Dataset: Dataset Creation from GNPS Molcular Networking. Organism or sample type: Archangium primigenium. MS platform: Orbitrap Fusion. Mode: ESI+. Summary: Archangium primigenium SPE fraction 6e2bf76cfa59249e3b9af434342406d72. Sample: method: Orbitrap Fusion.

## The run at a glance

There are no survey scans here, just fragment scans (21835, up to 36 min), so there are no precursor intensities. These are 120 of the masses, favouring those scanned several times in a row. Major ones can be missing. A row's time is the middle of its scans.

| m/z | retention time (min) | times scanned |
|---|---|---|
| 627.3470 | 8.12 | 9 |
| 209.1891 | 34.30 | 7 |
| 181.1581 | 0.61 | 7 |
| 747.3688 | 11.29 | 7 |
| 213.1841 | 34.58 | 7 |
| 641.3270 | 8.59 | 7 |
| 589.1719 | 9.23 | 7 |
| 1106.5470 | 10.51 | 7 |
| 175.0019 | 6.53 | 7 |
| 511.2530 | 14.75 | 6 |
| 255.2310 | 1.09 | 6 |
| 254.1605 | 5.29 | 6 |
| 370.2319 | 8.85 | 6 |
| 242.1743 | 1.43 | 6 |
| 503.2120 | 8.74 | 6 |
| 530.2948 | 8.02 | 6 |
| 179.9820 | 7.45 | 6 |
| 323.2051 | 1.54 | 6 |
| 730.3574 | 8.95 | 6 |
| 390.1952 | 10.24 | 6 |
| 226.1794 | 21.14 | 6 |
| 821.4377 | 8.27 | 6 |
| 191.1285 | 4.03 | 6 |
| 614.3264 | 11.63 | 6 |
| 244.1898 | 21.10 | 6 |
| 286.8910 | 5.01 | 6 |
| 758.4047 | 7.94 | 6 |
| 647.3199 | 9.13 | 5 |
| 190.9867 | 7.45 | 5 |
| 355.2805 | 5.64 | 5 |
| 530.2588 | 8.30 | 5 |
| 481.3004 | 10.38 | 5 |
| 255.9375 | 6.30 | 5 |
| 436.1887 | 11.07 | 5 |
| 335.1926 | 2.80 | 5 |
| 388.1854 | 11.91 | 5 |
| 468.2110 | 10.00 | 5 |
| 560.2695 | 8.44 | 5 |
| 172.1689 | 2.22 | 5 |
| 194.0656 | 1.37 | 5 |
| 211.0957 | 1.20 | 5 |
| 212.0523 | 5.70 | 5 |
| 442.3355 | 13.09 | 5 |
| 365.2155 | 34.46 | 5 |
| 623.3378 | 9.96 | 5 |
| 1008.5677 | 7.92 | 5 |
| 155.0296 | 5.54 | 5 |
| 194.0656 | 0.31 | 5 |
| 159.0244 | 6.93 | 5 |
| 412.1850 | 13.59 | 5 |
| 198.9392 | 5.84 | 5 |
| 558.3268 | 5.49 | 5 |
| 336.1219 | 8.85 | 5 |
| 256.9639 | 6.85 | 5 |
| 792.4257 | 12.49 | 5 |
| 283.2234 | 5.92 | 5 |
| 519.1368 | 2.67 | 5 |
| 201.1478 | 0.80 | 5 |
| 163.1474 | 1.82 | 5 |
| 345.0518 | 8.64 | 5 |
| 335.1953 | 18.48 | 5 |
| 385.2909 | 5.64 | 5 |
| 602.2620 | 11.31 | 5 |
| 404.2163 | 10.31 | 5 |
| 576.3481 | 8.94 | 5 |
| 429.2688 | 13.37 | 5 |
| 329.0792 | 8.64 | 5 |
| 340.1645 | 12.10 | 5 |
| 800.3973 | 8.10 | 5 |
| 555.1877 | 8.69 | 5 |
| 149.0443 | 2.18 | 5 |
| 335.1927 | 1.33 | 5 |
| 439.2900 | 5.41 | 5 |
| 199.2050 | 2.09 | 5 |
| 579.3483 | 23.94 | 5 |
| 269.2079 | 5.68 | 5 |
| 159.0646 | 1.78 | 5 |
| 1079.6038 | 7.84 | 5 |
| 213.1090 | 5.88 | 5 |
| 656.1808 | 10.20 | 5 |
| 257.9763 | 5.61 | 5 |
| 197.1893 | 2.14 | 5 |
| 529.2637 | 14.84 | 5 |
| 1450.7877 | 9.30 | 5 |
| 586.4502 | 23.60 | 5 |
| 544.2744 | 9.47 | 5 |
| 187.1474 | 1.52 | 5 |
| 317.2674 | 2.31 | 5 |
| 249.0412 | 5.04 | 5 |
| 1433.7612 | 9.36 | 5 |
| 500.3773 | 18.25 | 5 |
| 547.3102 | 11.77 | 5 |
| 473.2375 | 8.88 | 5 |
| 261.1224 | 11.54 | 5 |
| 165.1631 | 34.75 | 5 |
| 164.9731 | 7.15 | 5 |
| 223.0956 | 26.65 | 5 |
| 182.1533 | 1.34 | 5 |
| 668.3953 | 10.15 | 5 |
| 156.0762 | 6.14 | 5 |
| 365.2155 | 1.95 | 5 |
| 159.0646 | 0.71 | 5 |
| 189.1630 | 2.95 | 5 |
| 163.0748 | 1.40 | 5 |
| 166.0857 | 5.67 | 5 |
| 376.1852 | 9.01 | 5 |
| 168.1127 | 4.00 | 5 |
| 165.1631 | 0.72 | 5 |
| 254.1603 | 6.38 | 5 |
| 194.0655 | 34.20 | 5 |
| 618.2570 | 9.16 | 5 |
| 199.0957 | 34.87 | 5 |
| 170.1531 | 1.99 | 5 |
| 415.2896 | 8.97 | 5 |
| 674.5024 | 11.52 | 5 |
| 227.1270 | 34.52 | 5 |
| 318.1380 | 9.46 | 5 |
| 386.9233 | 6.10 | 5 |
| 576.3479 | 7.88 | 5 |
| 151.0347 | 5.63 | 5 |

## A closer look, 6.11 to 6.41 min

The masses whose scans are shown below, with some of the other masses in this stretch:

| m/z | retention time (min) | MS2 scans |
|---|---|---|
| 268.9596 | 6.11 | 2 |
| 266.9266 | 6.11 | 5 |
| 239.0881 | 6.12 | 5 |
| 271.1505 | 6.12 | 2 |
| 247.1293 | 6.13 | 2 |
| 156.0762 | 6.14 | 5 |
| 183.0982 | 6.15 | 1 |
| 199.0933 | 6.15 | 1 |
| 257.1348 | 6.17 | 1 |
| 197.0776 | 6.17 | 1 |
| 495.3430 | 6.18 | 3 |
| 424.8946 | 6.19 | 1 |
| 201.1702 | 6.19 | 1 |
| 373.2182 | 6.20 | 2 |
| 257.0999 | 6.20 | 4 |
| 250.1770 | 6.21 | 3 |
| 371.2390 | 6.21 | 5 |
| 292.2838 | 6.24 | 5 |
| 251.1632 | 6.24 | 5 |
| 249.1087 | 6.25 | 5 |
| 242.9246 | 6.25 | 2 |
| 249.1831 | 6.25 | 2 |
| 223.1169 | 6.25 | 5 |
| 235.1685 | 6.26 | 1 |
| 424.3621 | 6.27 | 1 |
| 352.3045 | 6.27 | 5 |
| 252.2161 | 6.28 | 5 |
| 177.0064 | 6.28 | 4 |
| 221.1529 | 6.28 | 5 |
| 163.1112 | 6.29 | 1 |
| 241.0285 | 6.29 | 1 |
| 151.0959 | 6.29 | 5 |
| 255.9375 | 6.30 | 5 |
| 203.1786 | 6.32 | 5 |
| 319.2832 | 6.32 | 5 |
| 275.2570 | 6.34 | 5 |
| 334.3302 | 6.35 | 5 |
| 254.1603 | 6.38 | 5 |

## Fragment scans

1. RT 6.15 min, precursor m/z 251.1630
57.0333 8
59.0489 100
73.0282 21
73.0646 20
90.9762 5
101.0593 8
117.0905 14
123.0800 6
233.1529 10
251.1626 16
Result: Ion formula C15H23O3+; adduct and structure open.
Peaks:
57.0333: C3H5O+
59.0489: C3H7O+
73.0282: C3H5O2+
73.0646: C4H9O+
101.0593: C5H9O2+
117.0905: C6H13O2+
123.0800: C8H11O+
233.1529: C15H21O2+ loss of H2O
251.1626: C15H23O3+ (precursor)

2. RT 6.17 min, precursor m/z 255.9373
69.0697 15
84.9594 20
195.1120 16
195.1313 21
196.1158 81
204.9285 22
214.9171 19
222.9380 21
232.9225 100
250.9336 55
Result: Likely inorganic or metal-containing ion.

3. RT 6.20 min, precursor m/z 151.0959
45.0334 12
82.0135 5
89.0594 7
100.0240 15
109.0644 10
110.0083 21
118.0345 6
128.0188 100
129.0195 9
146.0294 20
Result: Tentative composition C6H15O4+. Much of the strong signal is not assigned to this ion.

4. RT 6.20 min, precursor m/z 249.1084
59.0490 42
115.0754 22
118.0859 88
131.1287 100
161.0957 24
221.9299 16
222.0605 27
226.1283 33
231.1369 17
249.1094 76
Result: By mass alone: 118.0859 C5H12NO2+, 115.0754 C6H11O2+, 59.0490 C3H7O+.

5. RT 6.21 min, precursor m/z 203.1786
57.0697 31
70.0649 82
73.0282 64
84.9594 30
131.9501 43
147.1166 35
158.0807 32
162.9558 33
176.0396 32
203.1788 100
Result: Precursor loses C4H8 to 147.1166. By mass alone: 147.1166 C11H15+, 57.0697 C4H9+.

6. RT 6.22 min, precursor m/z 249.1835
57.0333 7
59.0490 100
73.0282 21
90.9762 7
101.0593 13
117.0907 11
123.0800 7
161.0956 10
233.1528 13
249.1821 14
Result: Ion formula C16H25O2+; adduct and structure open.
Peaks:
57.0333: C3H5O+
59.0490: C3H7O+
73.0282: C3H5O2+
101.0593: C5H9O2+
117.0907: C6H13O2+
123.0800: C8H11O+
161.0956: C11H13O+ loss of C5H12O
233.1528: C15H21O2+ loss of CH4
249.1821: C16H25O2+ (precursor)

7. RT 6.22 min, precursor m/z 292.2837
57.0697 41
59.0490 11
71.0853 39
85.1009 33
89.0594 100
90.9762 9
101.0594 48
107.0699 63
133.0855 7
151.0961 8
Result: Likely formula C16H34O3 ([M+NH4]+, ion C16H38NO3+). Likely class: Organooxygen compounds.
Chance of each structure for C16H34O3 [M+NH4]+:
2-(2-dodecoxyethoxy)ethanol, CCCCCCCCCCCCOCCOCCO 10%
not listed 90%
Peaks:
57.0697: C4H9+
59.0490: C3H7O+
71.0853: C5H11+
85.1009: C6H13+
101.0594: C5H9O2+
107.0699: C4H11O3+

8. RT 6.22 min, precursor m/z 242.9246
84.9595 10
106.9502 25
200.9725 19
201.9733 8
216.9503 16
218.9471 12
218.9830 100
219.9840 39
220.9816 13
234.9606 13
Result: Likely inorganic or metal-containing ion.

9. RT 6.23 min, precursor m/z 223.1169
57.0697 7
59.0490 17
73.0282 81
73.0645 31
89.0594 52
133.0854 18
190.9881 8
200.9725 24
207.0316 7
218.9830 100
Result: Likely formula C9H18O6 ([M+H]+, ion C9H19O6+).
Chance of each structure for C9H18O6 [M+H]+:
2-[2-[2-(2-hydroxyethoxy)ethoxy]ethoxy]ethyl formate, O=COCCOCCOCCOCCO 50%
not listed 50%
Peaks:
57.0697: C4H9+
59.0490: C3H7O+
73.0282: C3H5O2+
73.0645: C4H9O+
89.0594: C4H9O2+
133.0854: C6H13O3+ loss of C3H6O3

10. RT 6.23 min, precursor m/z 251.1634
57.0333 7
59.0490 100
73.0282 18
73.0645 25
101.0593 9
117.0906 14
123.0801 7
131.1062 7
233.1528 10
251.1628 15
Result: Ion formula C15H23O3+; adduct and structure open.
Peaks:
57.0333: C3H5O+
59.0490: C3H7O+
73.0282: C3H5O2+
73.0645: C4H9O+
101.0593: C5H9O2+
117.0906: C6H13O2+
123.0801: C8H11O+
131.1062: C7H15O2+
233.1528: C15H21O2+ loss of H2O
251.1628: C15H23O3+ (precursor)

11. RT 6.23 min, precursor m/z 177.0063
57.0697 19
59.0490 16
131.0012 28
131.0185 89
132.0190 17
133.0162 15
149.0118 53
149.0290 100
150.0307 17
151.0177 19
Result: Likely calcium adduct ion: CaC5H8NO2Na+.

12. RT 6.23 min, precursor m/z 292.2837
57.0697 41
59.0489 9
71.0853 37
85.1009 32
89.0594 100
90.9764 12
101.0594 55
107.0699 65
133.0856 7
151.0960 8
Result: Likely formula C16H34O3 ([M+NH4]+, ion C16H38NO3+). Likely class: Organooxygen compounds.
Chance of each structure for C16H34O3 [M+NH4]+:
2-(2-dodecoxyethoxy)ethanol, CCCCCCCCCCCCOCCOCCO 10%
not listed 90%
Peaks:
57.0697: C4H9+
59.0489: C3H7O+
71.0853: C5H11+
85.1009: C6H13+
101.0594: C5H9O2+
107.0699: C4H11O3+

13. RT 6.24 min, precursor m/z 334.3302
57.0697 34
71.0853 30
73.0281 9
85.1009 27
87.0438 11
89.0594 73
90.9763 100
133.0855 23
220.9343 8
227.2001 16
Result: Likely formula C19H40O3 ([M+NH4]+, ion C19H44NO3+). A better scan would help confirm this.
Chance of each structure for C19H40O3 [M+NH4]+:
2-(2-pentadecoxyethoxy)ethanol, CCCCCCCCCCCCCCCOCCOCCO 33%
not listed 67%
Peaks:
57.0697: C4H9+
71.0853: C5H11+
73.0281: C3H5O2+
85.1009: C6H13+
87.0438: C4H7O2+

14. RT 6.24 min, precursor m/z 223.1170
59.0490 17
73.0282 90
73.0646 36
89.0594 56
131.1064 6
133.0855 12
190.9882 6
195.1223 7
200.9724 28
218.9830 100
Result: Likely formula C9H18O6 ([M+H]+, ion C9H19O6+).
Chance of each structure for C9H18O6 [M+H]+:
2-[2-[2-(2-hydroxyethoxy)ethoxy]ethoxy]ethyl formate, O=COCCOCCOCCOCCO 50%
not listed 50%
Peaks:
59.0490: C3H7O+
73.0282: C3H5O2+
73.0646: C4H9O+
89.0594: C4H9O2+
131.1064: C7H15O2+ loss of C2H4O4
133.0855: C6H13O3+ loss of C3H6O3
195.1223: C8H19O5+ loss of CO

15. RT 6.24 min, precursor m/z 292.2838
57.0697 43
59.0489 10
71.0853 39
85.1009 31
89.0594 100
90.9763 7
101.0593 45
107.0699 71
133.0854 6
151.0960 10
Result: Likely formula C16H34O3 ([M+NH4]+, ion C16H38NO3+). Likely class: Organooxygen compounds.
Chance of each structure for C16H34O3 [M+NH4]+:
2-(2-dodecoxyethoxy)ethanol, CCCCCCCCCCCCOCCOCCO 10%
not listed 90%
Peaks:
57.0697: C4H9+
59.0489: C3H7O+
71.0853: C5H11+
85.1009: C6H13+
101.0593: C5H9O2+
107.0699: C4H11O3+

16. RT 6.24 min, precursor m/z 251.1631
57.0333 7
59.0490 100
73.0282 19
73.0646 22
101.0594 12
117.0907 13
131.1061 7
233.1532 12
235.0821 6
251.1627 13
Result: Ion formula C15H23O3+; adduct and structure open.
Peaks:
57.0333: C3H5O+
59.0490: C3H7O+
73.0282: C3H5O2+
73.0646: C4H9O+
101.0594: C5H9O2+
117.0907: C6H13O2+
131.1061: C7H15O2+
233.1532: C15H21O2+ loss of H2O
251.1627: C15H23O3+ (precursor)

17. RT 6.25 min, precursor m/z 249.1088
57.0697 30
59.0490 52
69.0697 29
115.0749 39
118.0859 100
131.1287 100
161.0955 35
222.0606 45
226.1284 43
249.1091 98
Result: Tentative composition C12H18NaO4+. This spectrum alone may not be enough to confirm it.

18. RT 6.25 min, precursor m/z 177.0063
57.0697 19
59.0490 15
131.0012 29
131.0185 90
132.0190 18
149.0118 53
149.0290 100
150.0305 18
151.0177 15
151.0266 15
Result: Likely calcium adduct ion: CaC5H8NO2Na+.

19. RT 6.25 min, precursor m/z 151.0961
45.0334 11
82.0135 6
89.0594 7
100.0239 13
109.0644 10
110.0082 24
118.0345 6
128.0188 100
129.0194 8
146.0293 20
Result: Tentative composition C6H15O4+. Much of the strong signal is not assigned to this ion.

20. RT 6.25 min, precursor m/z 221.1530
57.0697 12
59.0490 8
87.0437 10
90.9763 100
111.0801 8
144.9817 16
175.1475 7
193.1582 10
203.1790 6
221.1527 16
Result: Likely formula C14H20O2 ([M+H]+, ion C14H21O2+). Much of the strong signal is not assigned to this ion.

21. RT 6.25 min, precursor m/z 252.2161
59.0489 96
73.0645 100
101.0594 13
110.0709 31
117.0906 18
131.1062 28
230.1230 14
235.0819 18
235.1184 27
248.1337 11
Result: Likely formula C12H26O4 ([M+NH4]+, ion C12H30NO4+). Likely class: Organooxygen compounds. A better scan would help confirm this.
Peaks:
59.0489: C3H7O+
73.0645: C4H9O+
101.0594: C5H9O2+
117.0906: C6H13O2+
131.1062: C7H15O2+

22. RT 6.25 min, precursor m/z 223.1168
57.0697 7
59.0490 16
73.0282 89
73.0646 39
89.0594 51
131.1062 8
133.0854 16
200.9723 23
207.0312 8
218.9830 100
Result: Likely formula C9H18O6 ([M+H]+, ion C9H19O6+).
Chance of each structure for C9H18O6 [M+H]+:
2-[2-[2-(2-hydroxyethoxy)ethoxy]ethoxy]ethyl formate, O=COCCOCCOCCOCCO 50%
not listed 50%
Peaks:
57.0697: C4H9+
59.0490: C3H7O+
73.0282: C3H5O2+
73.0646: C4H9O+
89.0594: C4H9O2+
131.1062: C7H15O2+ loss of C2H4O4
133.0854: C6H13O3+ loss of C3H6O3

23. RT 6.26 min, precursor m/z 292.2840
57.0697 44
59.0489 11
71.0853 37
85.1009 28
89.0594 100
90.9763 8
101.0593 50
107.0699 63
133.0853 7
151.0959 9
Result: Likely formula C16H34O3 ([M+NH4]+, ion C16H38NO3+). Likely class: Organooxygen compounds.
Chance of each structure for C16H34O3 [M+NH4]+:
2-(2-dodecoxyethoxy)ethanol, CCCCCCCCCCCCOCCOCCO 10%
not listed 90%
Peaks:
57.0697: C4H9+
59.0489: C3H7O+
71.0853: C5H11+
85.1009: C6H13+
101.0593: C5H9O2+
107.0699: C4H11O3+

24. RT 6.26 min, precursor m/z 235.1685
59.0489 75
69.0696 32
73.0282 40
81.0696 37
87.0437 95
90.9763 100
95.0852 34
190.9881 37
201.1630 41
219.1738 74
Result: Likely formula C15H22O2 ([M+H]+, ion C15H23O2+).
Peaks:
59.0489: C3H7O+
69.0696: C5H9+
73.0282: C3H5O2+
81.0696: C6H9+
87.0437: C4H7O2+
95.0852: C7H11+

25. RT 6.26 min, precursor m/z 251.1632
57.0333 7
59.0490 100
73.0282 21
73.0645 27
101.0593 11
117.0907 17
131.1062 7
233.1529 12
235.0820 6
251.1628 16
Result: Ion formula C15H23O3+; adduct and structure open.
Peaks:
57.0333: C3H5O+
59.0490: C3H7O+
73.0282: C3H5O2+
73.0645: C4H9O+
101.0593: C5H9O2+
117.0907: C6H13O2+
131.1062: C7H15O2+
233.1529: C15H21O2+ loss of H2O
251.1628: C15H23O3+ (precursor)

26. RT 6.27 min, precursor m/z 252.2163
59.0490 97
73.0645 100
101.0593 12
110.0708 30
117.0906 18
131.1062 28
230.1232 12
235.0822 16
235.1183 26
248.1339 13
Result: Likely formula C12H26O4 ([M+NH4]+, ion C12H30NO4+). Likely class: Organooxygen compounds.
Peaks:
59.0490: C3H7O+
73.0645: C4H9O+
101.0593: C5H9O2+
117.0906: C6H13O2+
131.1062: C7H15O2+

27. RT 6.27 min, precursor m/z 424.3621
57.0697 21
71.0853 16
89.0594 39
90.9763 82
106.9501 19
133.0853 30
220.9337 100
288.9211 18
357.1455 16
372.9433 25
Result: Tentative composition C22H50NO6+. This spectrum alone may not be enough to confirm it. Much of the strong signal is not assigned to this ion.

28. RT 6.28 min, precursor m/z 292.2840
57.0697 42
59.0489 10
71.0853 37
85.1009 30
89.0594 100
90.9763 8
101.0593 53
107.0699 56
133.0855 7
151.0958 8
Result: Likely formula C16H34O3 ([M+NH4]+, ion C16H38NO3+). Likely class: Organooxygen compounds.
Chance of each structure for C16H34O3 [M+NH4]+:
2-(2-dodecoxyethoxy)ethanol, CCCCCCCCCCCCOCCOCCO 10%
not listed 90%
Peaks:
57.0697: C4H9+
59.0489: C3H7O+
71.0853: C5H11+
85.1009: C6H13+
101.0593: C5H9O2+
107.0699: C4H11O3+

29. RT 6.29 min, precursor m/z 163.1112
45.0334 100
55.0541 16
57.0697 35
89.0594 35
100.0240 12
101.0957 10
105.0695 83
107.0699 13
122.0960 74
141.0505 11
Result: Ion formula C11H15O+; adduct and structure open. Possibly formed in the source.
Peaks:
45.0334: C2H5O+
55.0541: C4H7+
57.0697: C4H9+
105.0695: C8H9+ loss of C3H6O

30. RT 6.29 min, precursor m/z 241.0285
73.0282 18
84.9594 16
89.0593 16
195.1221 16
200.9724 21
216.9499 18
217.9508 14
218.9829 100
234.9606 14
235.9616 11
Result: By mass alone: 73.0282 C3H5O2+.

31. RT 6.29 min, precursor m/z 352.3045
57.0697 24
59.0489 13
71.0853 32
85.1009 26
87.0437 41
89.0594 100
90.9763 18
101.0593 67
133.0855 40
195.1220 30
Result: [M+NH4]+ of C18H38O5; a weak lead is 2-[2-[2-(2-decoxyethoxy)ethoxy]ethoxy]ethanol, CCCCCCCCCCOCCOCCOCCOCCO or something close to it. Likely class: Organooxygen compounds.
Peaks:
57.0697: C4H9+
59.0489: C3H7O+
71.0853: C5H11+
85.1009: C6H13+
87.0437: C4H7O2+
101.0593: C5H9O2+
195.1220: C8H19O5+

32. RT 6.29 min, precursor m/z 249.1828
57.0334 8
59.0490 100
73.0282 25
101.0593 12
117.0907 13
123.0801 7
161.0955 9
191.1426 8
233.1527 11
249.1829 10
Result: Ion formula C16H25O2+; adduct and structure open.
Peaks:
57.0334: C3H5O+
59.0490: C3H7O+
73.0282: C3H5O2+
101.0593: C5H9O2+
117.0907: C6H13O2+
123.0801: C8H11O+
161.0955: C11H13O+ loss of C5H12O
191.1426: C13H19O+ loss of C3H6O
233.1527: C15H21O2+ loss of CH4
249.1829: C16H25O2+ (precursor)

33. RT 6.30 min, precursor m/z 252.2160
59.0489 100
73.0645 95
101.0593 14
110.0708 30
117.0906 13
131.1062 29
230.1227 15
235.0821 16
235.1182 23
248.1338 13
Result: Likely formula C12H26O4 ([M+NH4]+, ion C12H30NO4+). Likely class: Organooxygen compounds.
Peaks:
59.0489: C3H7O+
73.0645: C4H9O+
101.0593: C5H9O2+
117.0906: C6H13O2+
131.1062: C7H15O2+

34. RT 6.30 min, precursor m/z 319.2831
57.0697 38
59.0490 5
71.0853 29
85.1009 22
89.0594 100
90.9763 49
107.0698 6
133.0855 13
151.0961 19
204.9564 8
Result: Neutral formula C18H38O4 ([M+H]+); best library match Triethylene Glycol Monododecyl Ether, SMILES CCCCCCCCCCCCOCCOCCOCCO. Chain, branch and double-bond positions are not determined.
Peaks:
57.0697: C4H9+
71.0853: C5H11+
85.1009: C6H13+
107.0698: C4H11O3+
151.0961: C6H15O4+

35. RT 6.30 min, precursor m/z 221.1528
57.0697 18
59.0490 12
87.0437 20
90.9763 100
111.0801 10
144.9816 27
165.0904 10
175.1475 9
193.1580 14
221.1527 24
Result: Likely formula C14H20O2 ([M+H]+, ion C14H21O2+). Much of the strong signal is not assigned to this ion.

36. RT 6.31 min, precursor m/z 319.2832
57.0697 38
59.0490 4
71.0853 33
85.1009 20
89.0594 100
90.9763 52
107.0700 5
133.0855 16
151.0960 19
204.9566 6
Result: Neutral formula C18H38O4 ([M+H]+); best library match Triethylene Glycol Monododecyl Ether, SMILES CCCCCCCCCCCCOCCOCCOCCO. Branching and double-bond position are not determined by this spectrum.
Peaks:
57.0697: C4H9+
71.0853: C5H11+
85.1009: C6H13+
107.0700: C4H11O3+
151.0960: C6H15O4+

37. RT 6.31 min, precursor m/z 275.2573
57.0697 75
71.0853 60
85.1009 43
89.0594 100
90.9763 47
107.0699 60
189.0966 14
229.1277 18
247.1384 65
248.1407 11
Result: Likely formula C16H34O3 ([M+H]+, ion C16H35O3+). Likely class: Organooxygen compounds.
Chance of each structure for C16H34O3 [M+H]+:
2-(2-dodecoxyethoxy)ethanol, CCCCCCCCCCCCOCCOCCO 16%
not listed 84%
Peaks:
57.0697: C4H9+
71.0853: C5H11+
85.1009: C6H13+
107.0699: C4H11O3+

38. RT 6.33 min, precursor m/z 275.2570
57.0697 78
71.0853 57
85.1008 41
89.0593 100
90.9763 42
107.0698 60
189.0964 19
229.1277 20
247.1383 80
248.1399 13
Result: Likely formula C16H34O3 ([M+H]+, ion C16H35O3+). Likely class: Organooxygen compounds.
Chance of each structure for C16H34O3 [M+H]+:
2-(2-dodecoxyethoxy)ethanol, CCCCCCCCCCCCOCCOCCO 16%
not listed 84%
Peaks:
57.0697: C4H9+
71.0853: C5H11+
85.1008: C6H13+
107.0698: C4H11O3+

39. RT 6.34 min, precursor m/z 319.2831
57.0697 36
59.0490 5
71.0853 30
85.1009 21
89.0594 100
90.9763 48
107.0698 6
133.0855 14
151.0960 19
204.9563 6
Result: Triethylene Glycol Monododecyl Ether, C18H38O4, [M+H]+, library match (level 2). SMILES CCCCCCCCCCCCOCCOCCOCCO The spectrum does not place double bonds or branches.
Peaks:
57.0697: C4H9+
71.0853: C5H11+
85.1009: C6H13+
107.0698: C4H11O3+
151.0960: C6H15O4+

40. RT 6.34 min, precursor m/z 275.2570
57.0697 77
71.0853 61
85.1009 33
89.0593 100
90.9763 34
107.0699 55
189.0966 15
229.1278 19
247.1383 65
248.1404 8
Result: Likely formula C16H34O3 ([M+H]+, ion C16H35O3+). Likely class: Organooxygen compounds.
Chance of each structure for C16H34O3 [M+H]+:
2-(2-dodecoxyethoxy)ethanol, CCCCCCCCCCCCOCCOCCO 16%
not listed 84%
Peaks:
57.0697: C4H9+
71.0853: C5H11+
85.1009: C6H13+
107.0699: C4H11O3+

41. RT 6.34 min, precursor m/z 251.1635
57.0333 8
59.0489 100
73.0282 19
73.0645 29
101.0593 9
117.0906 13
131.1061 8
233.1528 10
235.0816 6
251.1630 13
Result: Ion formula C15H23O3+; adduct and structure open.
Peaks:
57.0333: C3H5O+
59.0489: C3H7O+
73.0282: C3H5O2+
73.0645: C4H9O+
101.0593: C5H9O2+
117.0906: C6H13O2+
131.1061: C7H15O2+
233.1528: C15H21O2+ loss of H2O
251.1630: C15H23O3+ (precursor)

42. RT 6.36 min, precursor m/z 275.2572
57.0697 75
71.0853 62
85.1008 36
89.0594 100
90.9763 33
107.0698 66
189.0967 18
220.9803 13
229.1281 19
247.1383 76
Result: Likely formula C16H34O3 ([M+H]+, ion C16H35O3+). Likely class: Organooxygen compounds.
Chance of each structure for C16H34O3 [M+H]+:
2-(2-dodecoxyethoxy)ethanol, CCCCCCCCCCCCOCCOCCO 16%
not listed 84%
Peaks:
57.0697: C4H9+
71.0853: C5H11+
85.1008: C6H13+
107.0698: C4H11O3+

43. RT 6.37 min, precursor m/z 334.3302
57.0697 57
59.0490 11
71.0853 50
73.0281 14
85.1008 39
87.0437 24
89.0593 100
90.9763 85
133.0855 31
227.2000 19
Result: Likely formula C19H40O3 ([M+NH4]+, ion C19H44NO3+).
Chance of each structure for C19H40O3 [M+NH4]+:
2-(2-pentadecoxyethoxy)ethanol, CCCCCCCCCCCCCCCOCCOCCO 46%
not listed 54%
Peaks:
57.0697: C4H9+
59.0490: C3H7O+
71.0853: C5H11+
73.0281: C3H5O2+
85.1008: C6H13+
87.0437: C4H7O2+

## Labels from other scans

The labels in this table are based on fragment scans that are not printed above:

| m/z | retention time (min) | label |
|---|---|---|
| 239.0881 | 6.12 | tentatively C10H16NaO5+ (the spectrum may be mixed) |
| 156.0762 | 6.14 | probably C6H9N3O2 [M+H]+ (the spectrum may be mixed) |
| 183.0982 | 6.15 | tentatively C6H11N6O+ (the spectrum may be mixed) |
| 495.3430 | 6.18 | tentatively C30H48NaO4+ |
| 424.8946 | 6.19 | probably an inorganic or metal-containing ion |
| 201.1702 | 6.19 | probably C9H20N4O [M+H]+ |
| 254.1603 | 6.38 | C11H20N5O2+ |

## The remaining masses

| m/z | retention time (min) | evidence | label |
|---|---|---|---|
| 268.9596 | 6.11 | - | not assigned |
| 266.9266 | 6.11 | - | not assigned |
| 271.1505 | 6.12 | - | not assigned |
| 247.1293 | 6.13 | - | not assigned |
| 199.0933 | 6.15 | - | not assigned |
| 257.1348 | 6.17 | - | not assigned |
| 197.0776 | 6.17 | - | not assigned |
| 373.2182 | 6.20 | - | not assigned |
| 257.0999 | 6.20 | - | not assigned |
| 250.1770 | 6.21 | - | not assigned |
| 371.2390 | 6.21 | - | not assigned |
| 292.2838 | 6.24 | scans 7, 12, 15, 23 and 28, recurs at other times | probably C16H34O3 [M+NH4]+ (perhaps background, or a peak's tail) |
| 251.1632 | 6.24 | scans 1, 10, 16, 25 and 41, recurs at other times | C15H23O3+ (perhaps background, or a peak's tail) |
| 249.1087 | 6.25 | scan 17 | tentatively C12H18NaO4+ |
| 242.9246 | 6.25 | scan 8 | probably an inorganic or metal-containing ion |
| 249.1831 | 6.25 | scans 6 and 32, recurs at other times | C16H25O2+ (perhaps background, or a peak's tail) |
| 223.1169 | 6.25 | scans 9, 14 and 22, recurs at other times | probably C9H18O6 [M+H]+ (perhaps background, or a peak's tail) |
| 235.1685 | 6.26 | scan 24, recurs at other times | probably C15H22O2 [M+H]+ (perhaps background, or a peak's tail) |
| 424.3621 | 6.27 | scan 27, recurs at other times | tentatively C22H50NO6+ (the spectrum may be mixed) (perhaps background, or a peak's tail) |
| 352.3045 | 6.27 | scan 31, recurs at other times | tentatively 2-[2-[2-(2-decoxyethoxy)ethoxy]ethoxy]ethanol or an isomer, C18H38O5 [M+NH4]+, usually a lab contaminant (perhaps background, or a peak's tail) |
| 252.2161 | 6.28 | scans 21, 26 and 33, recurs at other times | probably C12H26O4 [M+NH4]+ (perhaps background, or a peak's tail) |
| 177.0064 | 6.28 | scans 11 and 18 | probably a calcium adduct ion |
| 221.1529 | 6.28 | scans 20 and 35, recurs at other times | probably C14H20O2 [M+H]+ (the spectrum may be mixed) (perhaps background, or a peak's tail) |
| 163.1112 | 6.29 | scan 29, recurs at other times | C11H15O+ (perhaps background, or a peak's tail) |
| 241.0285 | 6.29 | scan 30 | not assigned |
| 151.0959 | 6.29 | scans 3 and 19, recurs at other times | tentatively C6H15O4+ (the spectrum may be mixed) (perhaps background, or a peak's tail) |
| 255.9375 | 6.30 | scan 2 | probably an inorganic or metal-containing ion |
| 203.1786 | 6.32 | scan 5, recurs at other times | not assigned (perhaps background, or a peak's tail) |
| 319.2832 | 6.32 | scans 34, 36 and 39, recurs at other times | putatively Triethylene Glycol Monododecyl Ether or an isomer, C18H38O4 [M+H]+, usually a lab contaminant (perhaps background, or a peak's tail) |
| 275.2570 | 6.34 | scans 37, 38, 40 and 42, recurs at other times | probably C16H34O3 [M+H]+ (perhaps background, or a peak's tail) |
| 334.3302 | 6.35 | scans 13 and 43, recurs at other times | probably C19H40O3 [M+NH4]+ (perhaps background, or a peak's tail) |